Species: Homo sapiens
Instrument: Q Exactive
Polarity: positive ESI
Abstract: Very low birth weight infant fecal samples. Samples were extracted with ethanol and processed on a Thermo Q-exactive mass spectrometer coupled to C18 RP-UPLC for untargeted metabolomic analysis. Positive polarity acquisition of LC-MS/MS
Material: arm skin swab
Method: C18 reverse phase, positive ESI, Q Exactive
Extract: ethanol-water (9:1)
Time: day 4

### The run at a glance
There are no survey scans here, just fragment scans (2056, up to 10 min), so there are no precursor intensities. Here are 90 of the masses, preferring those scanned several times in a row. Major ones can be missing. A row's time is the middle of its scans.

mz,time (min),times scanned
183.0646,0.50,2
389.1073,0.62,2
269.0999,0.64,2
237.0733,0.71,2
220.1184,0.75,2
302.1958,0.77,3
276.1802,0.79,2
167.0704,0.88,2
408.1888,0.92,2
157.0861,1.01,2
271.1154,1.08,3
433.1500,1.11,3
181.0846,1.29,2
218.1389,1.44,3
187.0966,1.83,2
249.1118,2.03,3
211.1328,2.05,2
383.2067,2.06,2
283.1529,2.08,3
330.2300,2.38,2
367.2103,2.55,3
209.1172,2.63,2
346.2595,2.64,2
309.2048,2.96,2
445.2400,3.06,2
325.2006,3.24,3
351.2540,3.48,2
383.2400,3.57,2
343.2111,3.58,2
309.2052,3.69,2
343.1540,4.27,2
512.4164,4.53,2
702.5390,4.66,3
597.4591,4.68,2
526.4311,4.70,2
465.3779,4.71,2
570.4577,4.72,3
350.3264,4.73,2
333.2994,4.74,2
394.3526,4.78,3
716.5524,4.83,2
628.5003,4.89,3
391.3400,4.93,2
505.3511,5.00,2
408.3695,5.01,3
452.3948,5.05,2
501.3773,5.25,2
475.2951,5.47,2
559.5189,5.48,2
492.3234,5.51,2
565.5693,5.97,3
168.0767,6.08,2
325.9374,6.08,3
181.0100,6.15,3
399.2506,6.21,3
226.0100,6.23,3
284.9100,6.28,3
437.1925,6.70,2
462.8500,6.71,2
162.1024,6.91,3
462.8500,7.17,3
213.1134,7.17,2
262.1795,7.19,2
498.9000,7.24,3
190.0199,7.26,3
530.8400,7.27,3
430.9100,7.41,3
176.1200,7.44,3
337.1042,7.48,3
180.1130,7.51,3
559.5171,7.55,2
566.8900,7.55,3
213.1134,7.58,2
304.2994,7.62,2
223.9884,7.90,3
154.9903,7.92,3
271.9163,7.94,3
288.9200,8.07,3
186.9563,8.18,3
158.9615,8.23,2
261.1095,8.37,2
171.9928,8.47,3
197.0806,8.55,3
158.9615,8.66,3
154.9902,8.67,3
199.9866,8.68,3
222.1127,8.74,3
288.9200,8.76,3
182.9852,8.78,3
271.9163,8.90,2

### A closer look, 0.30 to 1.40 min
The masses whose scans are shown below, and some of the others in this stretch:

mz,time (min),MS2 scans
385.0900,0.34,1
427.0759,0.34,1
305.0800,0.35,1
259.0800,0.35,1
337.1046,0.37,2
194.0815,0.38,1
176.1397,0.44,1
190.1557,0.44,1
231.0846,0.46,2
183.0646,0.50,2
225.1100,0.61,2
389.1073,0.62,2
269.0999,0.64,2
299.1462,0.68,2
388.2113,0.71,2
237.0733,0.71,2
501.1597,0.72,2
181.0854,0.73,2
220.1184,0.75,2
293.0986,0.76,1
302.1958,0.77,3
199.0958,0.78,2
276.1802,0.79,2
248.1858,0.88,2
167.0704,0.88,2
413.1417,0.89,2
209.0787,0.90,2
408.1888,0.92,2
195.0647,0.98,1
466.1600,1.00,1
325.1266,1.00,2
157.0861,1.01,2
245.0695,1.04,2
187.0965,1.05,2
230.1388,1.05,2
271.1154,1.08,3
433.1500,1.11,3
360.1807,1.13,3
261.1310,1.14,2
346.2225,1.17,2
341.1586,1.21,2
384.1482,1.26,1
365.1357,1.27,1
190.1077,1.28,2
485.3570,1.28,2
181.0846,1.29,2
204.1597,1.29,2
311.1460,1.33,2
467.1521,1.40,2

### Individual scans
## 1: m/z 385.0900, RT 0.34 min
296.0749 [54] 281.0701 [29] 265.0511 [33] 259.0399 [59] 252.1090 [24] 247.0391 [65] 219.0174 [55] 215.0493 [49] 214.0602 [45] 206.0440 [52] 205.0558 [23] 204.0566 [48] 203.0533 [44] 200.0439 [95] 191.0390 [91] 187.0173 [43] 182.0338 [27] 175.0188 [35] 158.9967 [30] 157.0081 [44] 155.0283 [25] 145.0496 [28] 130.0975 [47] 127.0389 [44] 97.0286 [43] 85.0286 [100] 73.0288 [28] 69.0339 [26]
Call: Tentative composition C18H18NaO8+. This ion alone may not settle the call.
Peaks:
  m/z 265.0511 C16H9O4+
  m/z 214.0602 C11H11NaO3+•
  m/z 204.0566 C15H8O+•
  m/z 203.0533 C6H12NaO6+
  m/z 200.0439 C10H9NaO3+•
  m/z 182.0338 C10H7NaO2+•
  m/z 145.0496 C6H9O4+
  m/z 127.0389 C6H7O3+
  m/z 97.0286 C5H5O2+
  m/z 85.0286 C4H5O2+
  m/z 73.0288 C3H5O2+
  m/z 69.0339 C4H5O+

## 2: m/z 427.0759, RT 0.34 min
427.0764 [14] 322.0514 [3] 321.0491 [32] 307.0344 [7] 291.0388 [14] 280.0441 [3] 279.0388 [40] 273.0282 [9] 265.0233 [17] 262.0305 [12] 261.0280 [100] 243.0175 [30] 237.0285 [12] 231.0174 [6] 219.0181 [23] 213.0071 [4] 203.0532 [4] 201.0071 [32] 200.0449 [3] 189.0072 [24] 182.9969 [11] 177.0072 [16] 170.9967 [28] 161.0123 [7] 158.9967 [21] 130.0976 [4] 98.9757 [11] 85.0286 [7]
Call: Precursor loses C6H10O5 to 265.0233. By mass alone: 85.0286 C4H5O2+. Tentative formulas, best first: C11H25O13P2+ 0.09.

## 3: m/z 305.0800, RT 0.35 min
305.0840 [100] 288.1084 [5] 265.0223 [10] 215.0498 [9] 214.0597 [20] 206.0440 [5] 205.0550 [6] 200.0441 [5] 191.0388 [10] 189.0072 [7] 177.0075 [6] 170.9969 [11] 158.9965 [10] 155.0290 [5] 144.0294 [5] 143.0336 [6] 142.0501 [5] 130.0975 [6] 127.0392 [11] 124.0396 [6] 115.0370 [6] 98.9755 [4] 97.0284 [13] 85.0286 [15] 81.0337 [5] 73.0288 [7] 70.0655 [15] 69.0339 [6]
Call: By mass alone: 142.0501 C6H8NO3+, 85.0286 C4H5O2+, 73.0288 C3H5O2+, 70.0655 C4H8N+. Possible markers: 70.0655 (proline immonium).

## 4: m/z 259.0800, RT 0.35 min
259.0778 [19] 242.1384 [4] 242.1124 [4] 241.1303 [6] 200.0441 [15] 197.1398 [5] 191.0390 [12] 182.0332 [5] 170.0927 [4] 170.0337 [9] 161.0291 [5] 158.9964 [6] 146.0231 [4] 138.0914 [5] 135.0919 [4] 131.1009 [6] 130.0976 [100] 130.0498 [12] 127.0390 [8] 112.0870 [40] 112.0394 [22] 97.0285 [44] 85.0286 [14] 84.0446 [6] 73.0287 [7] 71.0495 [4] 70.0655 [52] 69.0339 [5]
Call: Precursor loses C6H10O5 to 97.0285. By mass alone: 130.0498 C5H8NO3+, 112.0394 C5H6NO2+, 85.0286 C4H5O2+, 84.0446 C4H6NO+, 73.0287 C3H5O2+, 70.0655 C4H8N+, 69.0339 C4H5O+. Possible markers: 70.0655 (proline immonium).

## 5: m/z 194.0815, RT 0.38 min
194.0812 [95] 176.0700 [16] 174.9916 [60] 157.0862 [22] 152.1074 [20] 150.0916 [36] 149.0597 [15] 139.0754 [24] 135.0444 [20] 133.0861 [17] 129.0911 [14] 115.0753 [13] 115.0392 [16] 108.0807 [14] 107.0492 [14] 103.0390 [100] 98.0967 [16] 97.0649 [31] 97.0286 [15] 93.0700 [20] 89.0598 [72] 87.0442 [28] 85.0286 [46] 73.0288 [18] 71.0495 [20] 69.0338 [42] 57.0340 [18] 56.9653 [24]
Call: The ion is C10H12NO3+.
Peaks:
  m/z 194.0812 C10H12NO3+ precursor
  m/z 176.0700 C10H10NO2+ (loss of H2O)
  m/z 150.0916 C9H12NO+ (loss of CO2)
  m/z 149.0597 C9H9O2+ (loss of CH3NO)
  m/z 139.0754 C8H11O2+ (loss of C2HNO)
  m/z 135.0444 C8H7O2+ (loss of C2H5NO)
  m/z 115.0392 C5H7O3+ (loss of C5H5N)
  m/z 108.0807 C7H10N+ (loss of C3H2O3)
  m/z 107.0492 C7H7O+ (loss of C3H5NO2)
  m/z 103.0390 C4H7O3+ (loss of C6H5N)
  m/z 97.0649 C6H9O+ (loss of C4H3NO2)
  m/z 97.0286 C5H5O2+ (loss of C5H7NO)
  m/z 93.0700 C7H9+
  m/z 89.0598 C4H9O2+
  m/z 87.0442 C4H7O2+
  m/z 85.0286 C4H5O2+
  m/z 73.0288 C3H5O2+
  m/z 71.0495 C4H7O+
  m/z 69.0338 C4H5O+
  m/z 57.0340 C3H5O+

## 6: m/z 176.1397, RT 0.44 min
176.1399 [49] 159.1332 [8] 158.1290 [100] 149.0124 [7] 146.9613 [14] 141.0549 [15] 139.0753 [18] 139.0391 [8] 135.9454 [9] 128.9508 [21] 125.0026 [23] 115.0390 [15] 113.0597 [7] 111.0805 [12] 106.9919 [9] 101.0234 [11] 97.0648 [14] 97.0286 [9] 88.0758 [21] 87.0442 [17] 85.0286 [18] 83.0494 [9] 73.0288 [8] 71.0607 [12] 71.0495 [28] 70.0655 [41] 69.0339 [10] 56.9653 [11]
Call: Tentative composition C7H18N3O2+.
Peaks:
  m/z 176.1399 C7H18N3O2+ precursor
  m/z 158.1290 C7H16N3O+ (loss of H2O)
  m/z 97.0648 C6H9O+
  m/z 88.0758 C4H10NO+ (loss of C3H8N2O)
  m/z 87.0442 C4H7O2+ (loss of C3H11N3)
  m/z 85.0286 C4H5O2+
  m/z 83.0494 C5H7O+
  m/z 73.0288 C3H5O2+
  m/z 71.0607 C3H7N2+
  m/z 71.0495 C4H7O+
  m/z 70.0655 C4H8N+
  m/z 69.0339 C4H5O+

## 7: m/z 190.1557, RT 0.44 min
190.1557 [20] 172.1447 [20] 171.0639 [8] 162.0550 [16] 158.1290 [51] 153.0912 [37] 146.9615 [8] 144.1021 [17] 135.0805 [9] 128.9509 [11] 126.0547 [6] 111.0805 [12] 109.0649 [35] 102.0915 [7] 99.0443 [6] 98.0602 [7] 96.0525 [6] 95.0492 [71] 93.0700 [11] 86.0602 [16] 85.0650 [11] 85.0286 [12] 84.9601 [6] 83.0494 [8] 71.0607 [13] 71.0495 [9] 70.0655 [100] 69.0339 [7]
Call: Precursor loses H2O to 172.1447, CH4O to 158.1290. By mass alone: 86.0602 C4H8NO+, 71.0607 C3H7N2+, 70.0655 C4H8N+. Possible markers: 70.0655 (proline immonium). Tentative formulas, best first: C8H20N3O2+ 0.47.

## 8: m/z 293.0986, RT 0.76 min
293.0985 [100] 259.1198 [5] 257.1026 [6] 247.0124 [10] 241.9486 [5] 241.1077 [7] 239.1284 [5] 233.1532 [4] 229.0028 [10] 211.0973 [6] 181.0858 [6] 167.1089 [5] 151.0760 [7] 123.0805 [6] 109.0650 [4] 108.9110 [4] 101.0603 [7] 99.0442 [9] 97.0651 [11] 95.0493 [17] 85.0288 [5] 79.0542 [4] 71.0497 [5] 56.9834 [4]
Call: By mass alone: 101.0603 C5H9O2+, 85.0288 C4H5O2+, 79.0542 C6H7+, 71.0497 C4H7O+.

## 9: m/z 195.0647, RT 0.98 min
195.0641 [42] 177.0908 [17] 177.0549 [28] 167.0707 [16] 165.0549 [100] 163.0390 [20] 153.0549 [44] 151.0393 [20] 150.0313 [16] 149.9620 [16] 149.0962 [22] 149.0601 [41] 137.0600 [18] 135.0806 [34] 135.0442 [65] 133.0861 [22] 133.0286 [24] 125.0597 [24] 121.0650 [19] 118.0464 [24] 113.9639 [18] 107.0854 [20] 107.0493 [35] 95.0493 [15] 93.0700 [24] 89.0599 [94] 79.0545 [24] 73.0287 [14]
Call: C10H11O4+ fits the precursor's mass; [M+H]+ of C10H10O4. Structure not assigned.
Peaks:
  m/z 195.0641 C10H11O4+ precursor
  m/z 177.0549 C10H9O3+ (loss of H2O)
  m/z 167.0707 C9H11O3+ (loss of CO)
  m/z 165.0549 C9H9O3+ (loss of CH2O)
  m/z 163.0390 C9H7O3+ (loss of CH4O)
  m/z 153.0549 C8H9O3+ (loss of C2H2O)
  m/z 151.0393 C8H7O3+ (loss of C2H4O)
  m/z 150.0313 C8H6O3+•
  m/z 149.0601 C9H9O2+ (loss of CH2O2)
  m/z 137.0600 C8H9O2+ (loss of C2H2O2)
  m/z 135.0442 C8H7O2+ (loss of C2H4O2)
  m/z 133.0286 C8H5O2+ (loss of C2H6O2)
  m/z 125.0597 C7H9O2+ (loss of C3H2O2)
  m/z 121.0650 C8H9O+ (loss of C2H2O3)
  m/z 107.0854 C8H11+ (loss of C2O4)
  m/z 107.0493 C7H7O+ (loss of C3H4O3)
  m/z 95.0493 C6H7O+
  m/z 93.0700 C7H9+
  m/z 79.0545 C6H7+
  m/z 73.0287 C3H5O2+

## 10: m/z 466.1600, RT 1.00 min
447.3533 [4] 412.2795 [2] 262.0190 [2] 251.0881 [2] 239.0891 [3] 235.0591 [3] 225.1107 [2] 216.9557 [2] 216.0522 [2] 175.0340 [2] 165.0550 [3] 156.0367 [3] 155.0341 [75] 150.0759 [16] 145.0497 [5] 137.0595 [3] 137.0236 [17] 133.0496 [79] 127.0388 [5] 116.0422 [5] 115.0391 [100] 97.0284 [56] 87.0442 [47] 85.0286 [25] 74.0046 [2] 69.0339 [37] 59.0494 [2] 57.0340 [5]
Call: By mass alone: 115.0391 C5H7O3+, 87.0442 C4H7O2+, 85.0286 C4H5O2+, 57.0340 C3H5O+. Tentative formulas, best first: C24H24N3O7+ 0.18.

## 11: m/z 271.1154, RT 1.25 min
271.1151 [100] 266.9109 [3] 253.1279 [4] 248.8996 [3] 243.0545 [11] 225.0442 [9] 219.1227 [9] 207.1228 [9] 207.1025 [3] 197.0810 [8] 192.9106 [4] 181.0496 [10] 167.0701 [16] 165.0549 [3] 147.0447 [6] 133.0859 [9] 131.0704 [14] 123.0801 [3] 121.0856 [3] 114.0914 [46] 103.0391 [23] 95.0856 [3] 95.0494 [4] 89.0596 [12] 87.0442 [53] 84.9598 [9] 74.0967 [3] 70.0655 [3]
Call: Tentative composition C11H20NaO6+. This ion alone may not settle the call.
Peaks:
  m/z 271.1151 C11H20NaO6+ precursor
  m/z 219.1227 C10H19O5+ (loss of CHNaO)
  m/z 207.1228 C9H19O5+ (loss of C2HNaO)
  m/z 197.0810 C10H13O4+
  m/z 167.0701 C9H11O3+
  m/z 165.0549 C9H9O3+
  m/z 147.0447 C9H7O2+
  m/z 133.0859 C6H13O3+
  m/z 131.0704 C6H11O3+
  m/z 103.0391 C4H7O3+
  m/z 95.0856 C7H11+
  m/z 95.0494 C6H7O+
  m/z 89.0596 C4H9O2+
  m/z 87.0442 C4H7O2+

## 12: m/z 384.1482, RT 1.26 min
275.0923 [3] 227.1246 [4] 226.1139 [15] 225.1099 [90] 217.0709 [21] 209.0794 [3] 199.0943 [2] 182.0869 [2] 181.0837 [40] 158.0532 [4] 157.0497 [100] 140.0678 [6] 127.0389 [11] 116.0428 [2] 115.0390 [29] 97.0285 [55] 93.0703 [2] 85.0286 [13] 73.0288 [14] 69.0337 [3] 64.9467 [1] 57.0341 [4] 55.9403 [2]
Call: C14H26NO11+; most likely C14H22O11 as [M+NH4]+. No structure assigned. Class: Organooxygen compounds.
Peaks:
  m/z 217.0709 C9H13O6+
  m/z 157.0497 C7H9O4+
  m/z 127.0389 C6H7O3+
  m/z 115.0390 C5H7O3+
  m/z 97.0285 C5H5O2+
  m/z 85.0286 C4H5O2+
  m/z 73.0288 C3H5O2+

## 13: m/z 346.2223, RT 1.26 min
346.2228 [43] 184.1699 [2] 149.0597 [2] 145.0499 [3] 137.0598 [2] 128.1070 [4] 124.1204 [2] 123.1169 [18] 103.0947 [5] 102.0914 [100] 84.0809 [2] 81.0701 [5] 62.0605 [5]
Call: C17H32NO6+; most likely C17H31NO6 as [M+H]+. No structure assigned.
Peaks:
  m/z 346.2228 C17H32NO6+ precursor
  m/z 123.1169 C9H15+
  m/z 102.0914 C5H12NO+
  m/z 81.0701 C6H9+
  m/z 62.0605 C2H8NO+
Structure candidates for C17H31NO6 [M+H]+, most likely first:
  CC1(C)CC(OC(=O)CCC(=O)OCCO)CC(C)(C)N1CCO (in silico) 0.16
  CC1(C)CC(OCCOC(=O)CCC(=O)O)CC(C)(C)N1CCO (in silico) 0.05
  something else 0.79

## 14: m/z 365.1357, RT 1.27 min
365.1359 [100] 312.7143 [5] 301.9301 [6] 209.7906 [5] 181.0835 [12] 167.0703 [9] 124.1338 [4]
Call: Tentative composition C20H22NaO5+.
Peaks:
  m/z 365.1359 C20H22NaO5+ precursor
  m/z 181.0835 C8H14NaO3+
  m/z 167.0703 C9H11O3+

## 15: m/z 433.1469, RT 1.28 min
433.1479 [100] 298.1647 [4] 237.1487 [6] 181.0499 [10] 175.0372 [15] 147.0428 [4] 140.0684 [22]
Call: Not annotated.

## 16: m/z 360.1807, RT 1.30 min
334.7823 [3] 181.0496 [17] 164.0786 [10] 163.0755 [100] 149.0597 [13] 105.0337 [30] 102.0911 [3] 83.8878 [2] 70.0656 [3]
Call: Tentatively Di(propylene glycol) dibenzoate, CC(COCC(C)OC(=O)c1ccccc1)OC(=O)c1ccccc1 (C20H22O5, [M+NH4]+).
Peaks:
  m/z 181.0496 C9H9O4+
  m/z 163.0755 C10H11O2+
  m/z 149.0597 C9H9O2+
  m/z 105.0337 C7H5O+
Structure candidates for C20H22O5 [M+NH4]+, most likely first:
  Di(propylene glycol) dibenzoate, CC(COCC(C)OC(=O)c1ccccc1)OC(=O)c1ccccc1 0.61
  2-(2-benzoyloxypropoxy)propyl benzoate, CC(COC(=O)c1ccccc1)OCC(C)OC(=O)c1ccccc1 0.14
  2-(1-benzoyloxypropan-2-yloxy)propyl benzoate, CC(COC(=O)c1ccccc1)OC(C)COC(=O)c1ccccc1 0.06
  3-(3-benzoyloxypropoxy)propyl benzoate, O=C(OCCCOCCCOC(=O)c1ccccc1)c1ccccc1 0.04
  something else 0.15

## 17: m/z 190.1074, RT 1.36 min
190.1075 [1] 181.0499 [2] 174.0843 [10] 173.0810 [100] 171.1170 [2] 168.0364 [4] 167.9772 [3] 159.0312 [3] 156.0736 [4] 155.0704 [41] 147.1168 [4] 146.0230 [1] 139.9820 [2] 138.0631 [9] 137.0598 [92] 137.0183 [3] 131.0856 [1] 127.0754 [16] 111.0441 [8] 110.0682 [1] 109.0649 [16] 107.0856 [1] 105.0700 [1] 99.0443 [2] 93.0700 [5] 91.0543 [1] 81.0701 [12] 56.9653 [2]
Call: C8H16NO4+; most likely C8H12O4 as [M+NH4]+. No structure assigned.
Peaks:
  m/z 190.1075 C8H16NO4+ precursor
  m/z 173.0810 C8H13O4+ (loss of NH3)
  m/z 155.0704 C8H11O3+ (loss of H2O + NH3)
  m/z 137.0598 C8H9O2+ (loss of 2 H2O + NH3)
  m/z 127.0754 C7H11O2+ (loss of CH5NO2)
  m/z 111.0441 C6H7O2+
  m/z 109.0649 C7H9O+
  m/z 93.0700 C7H9+
  m/z 81.0701 C6H9+

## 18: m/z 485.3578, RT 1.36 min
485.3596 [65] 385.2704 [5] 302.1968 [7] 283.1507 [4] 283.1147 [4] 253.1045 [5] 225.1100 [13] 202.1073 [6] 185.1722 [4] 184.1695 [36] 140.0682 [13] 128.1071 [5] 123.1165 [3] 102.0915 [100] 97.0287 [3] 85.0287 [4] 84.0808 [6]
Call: Tentatively CC1(C)CC(OC(=O)CCC(=O)OC2CC(C)(C)N(CCO)C(C)(C)C2)CC(C)(C)N1CCO or a related isomer (C26H48N2O6, [M+H]+).
Peaks:
  m/z 485.3596 C26H49N2O6+ precursor
  m/z 385.2704 C20H37N2O5+
  m/z 302.1968 C15H28NO5+
  m/z 202.1073 C9H16NO4+
  m/z 184.1695 C11H22NO+
  m/z 128.1071 C7H14NO+
  m/z 102.0915 C5H12NO+
  m/z 85.0287 C4H5O2+
  m/z 84.0808 C5H10N+
Structure candidates for C26H48N2O6 [M+H]+, most likely first:
  CC1(C)CC(OC(=O)CCC(=O)OC2CC(C)(C)N(CCO)C(C)(C)C2)CC(C)(C)N1CCO 0.39
  CCON1C(C)(C)CC(OC(=O)CCC(=O)OC2CC(C)(C)N(OCC)C(C)(C)C2)CC1(C)C 0.06
  something else 0.55

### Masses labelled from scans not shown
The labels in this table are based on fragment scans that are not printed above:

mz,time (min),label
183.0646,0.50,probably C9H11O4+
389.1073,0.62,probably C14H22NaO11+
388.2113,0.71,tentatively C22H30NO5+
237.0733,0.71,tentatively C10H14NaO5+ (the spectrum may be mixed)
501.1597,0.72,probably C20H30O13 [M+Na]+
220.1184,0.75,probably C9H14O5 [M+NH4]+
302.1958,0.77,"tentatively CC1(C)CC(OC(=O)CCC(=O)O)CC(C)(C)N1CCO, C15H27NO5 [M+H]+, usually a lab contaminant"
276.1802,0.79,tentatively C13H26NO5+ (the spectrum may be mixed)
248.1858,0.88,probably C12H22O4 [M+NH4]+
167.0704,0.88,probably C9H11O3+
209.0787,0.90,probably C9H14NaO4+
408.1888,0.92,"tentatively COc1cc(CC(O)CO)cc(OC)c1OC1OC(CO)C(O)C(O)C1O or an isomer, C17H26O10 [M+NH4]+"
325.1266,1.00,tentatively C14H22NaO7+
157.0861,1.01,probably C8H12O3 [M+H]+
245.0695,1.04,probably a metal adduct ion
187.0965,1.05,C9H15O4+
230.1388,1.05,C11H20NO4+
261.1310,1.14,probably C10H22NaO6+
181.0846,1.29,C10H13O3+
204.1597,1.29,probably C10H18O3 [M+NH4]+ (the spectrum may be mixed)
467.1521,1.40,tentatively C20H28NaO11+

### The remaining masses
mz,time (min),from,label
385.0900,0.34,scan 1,tentatively C18H18NaO8+
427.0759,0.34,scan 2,not assigned
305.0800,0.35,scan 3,not assigned
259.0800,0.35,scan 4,not assigned
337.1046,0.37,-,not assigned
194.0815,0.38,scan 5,C10H12NO3+
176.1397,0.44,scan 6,tentatively C7H18N3O2+
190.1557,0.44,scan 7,not assigned
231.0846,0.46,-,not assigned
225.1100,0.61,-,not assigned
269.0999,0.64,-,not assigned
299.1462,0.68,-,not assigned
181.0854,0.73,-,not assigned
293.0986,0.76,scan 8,not assigned
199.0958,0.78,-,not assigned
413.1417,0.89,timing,probably [M+Na]+ of the molecule that gives 408.1888 (tentatively COc1cc(CC(O)CO)cc(OC)c1OC1OC(CO)C(O)C(O)C1O or an isomer)
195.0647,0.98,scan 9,probably C10H10O4 [M+H]+
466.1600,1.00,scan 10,not assigned
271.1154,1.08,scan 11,tentatively C11H20NaO6+
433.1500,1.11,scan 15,not assigned
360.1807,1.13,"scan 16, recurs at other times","tentatively Di(propylene glycol) dibenzoate, C20H22O5 [M+NH4]+, usually a lab contaminant (perhaps background, or a peak's tail)"
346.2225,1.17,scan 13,probably C17H31NO6 [M+H]+
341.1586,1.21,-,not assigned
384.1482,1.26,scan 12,probably C14H22O11 [M+NH4]+
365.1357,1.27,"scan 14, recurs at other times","tentatively C20H22NaO5+ (perhaps background, or a peak's tail)"
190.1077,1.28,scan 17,probably C8H12O4 [M+NH4]+
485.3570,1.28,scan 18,"tentatively CC1(C)CC(OC(=O)CCC(=O)OC2CC(C)(C)N(CCO)C(C)(C)C2)CC(C)(C)N1CCO or an isomer, C26H48N2O6 [M+H]+, usually a lab contaminant"
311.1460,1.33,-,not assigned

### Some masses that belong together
- At 0.92 min, 2 masses probably come from one molecule, tentatively COc1cc(CC(O)CO)cc(OC)c1OC1OC(CO)C(O)C(O)C1O or an isomer (C17H26O10): 408.1888 [M+NH4]+ and 413.1417 [M+Na]+.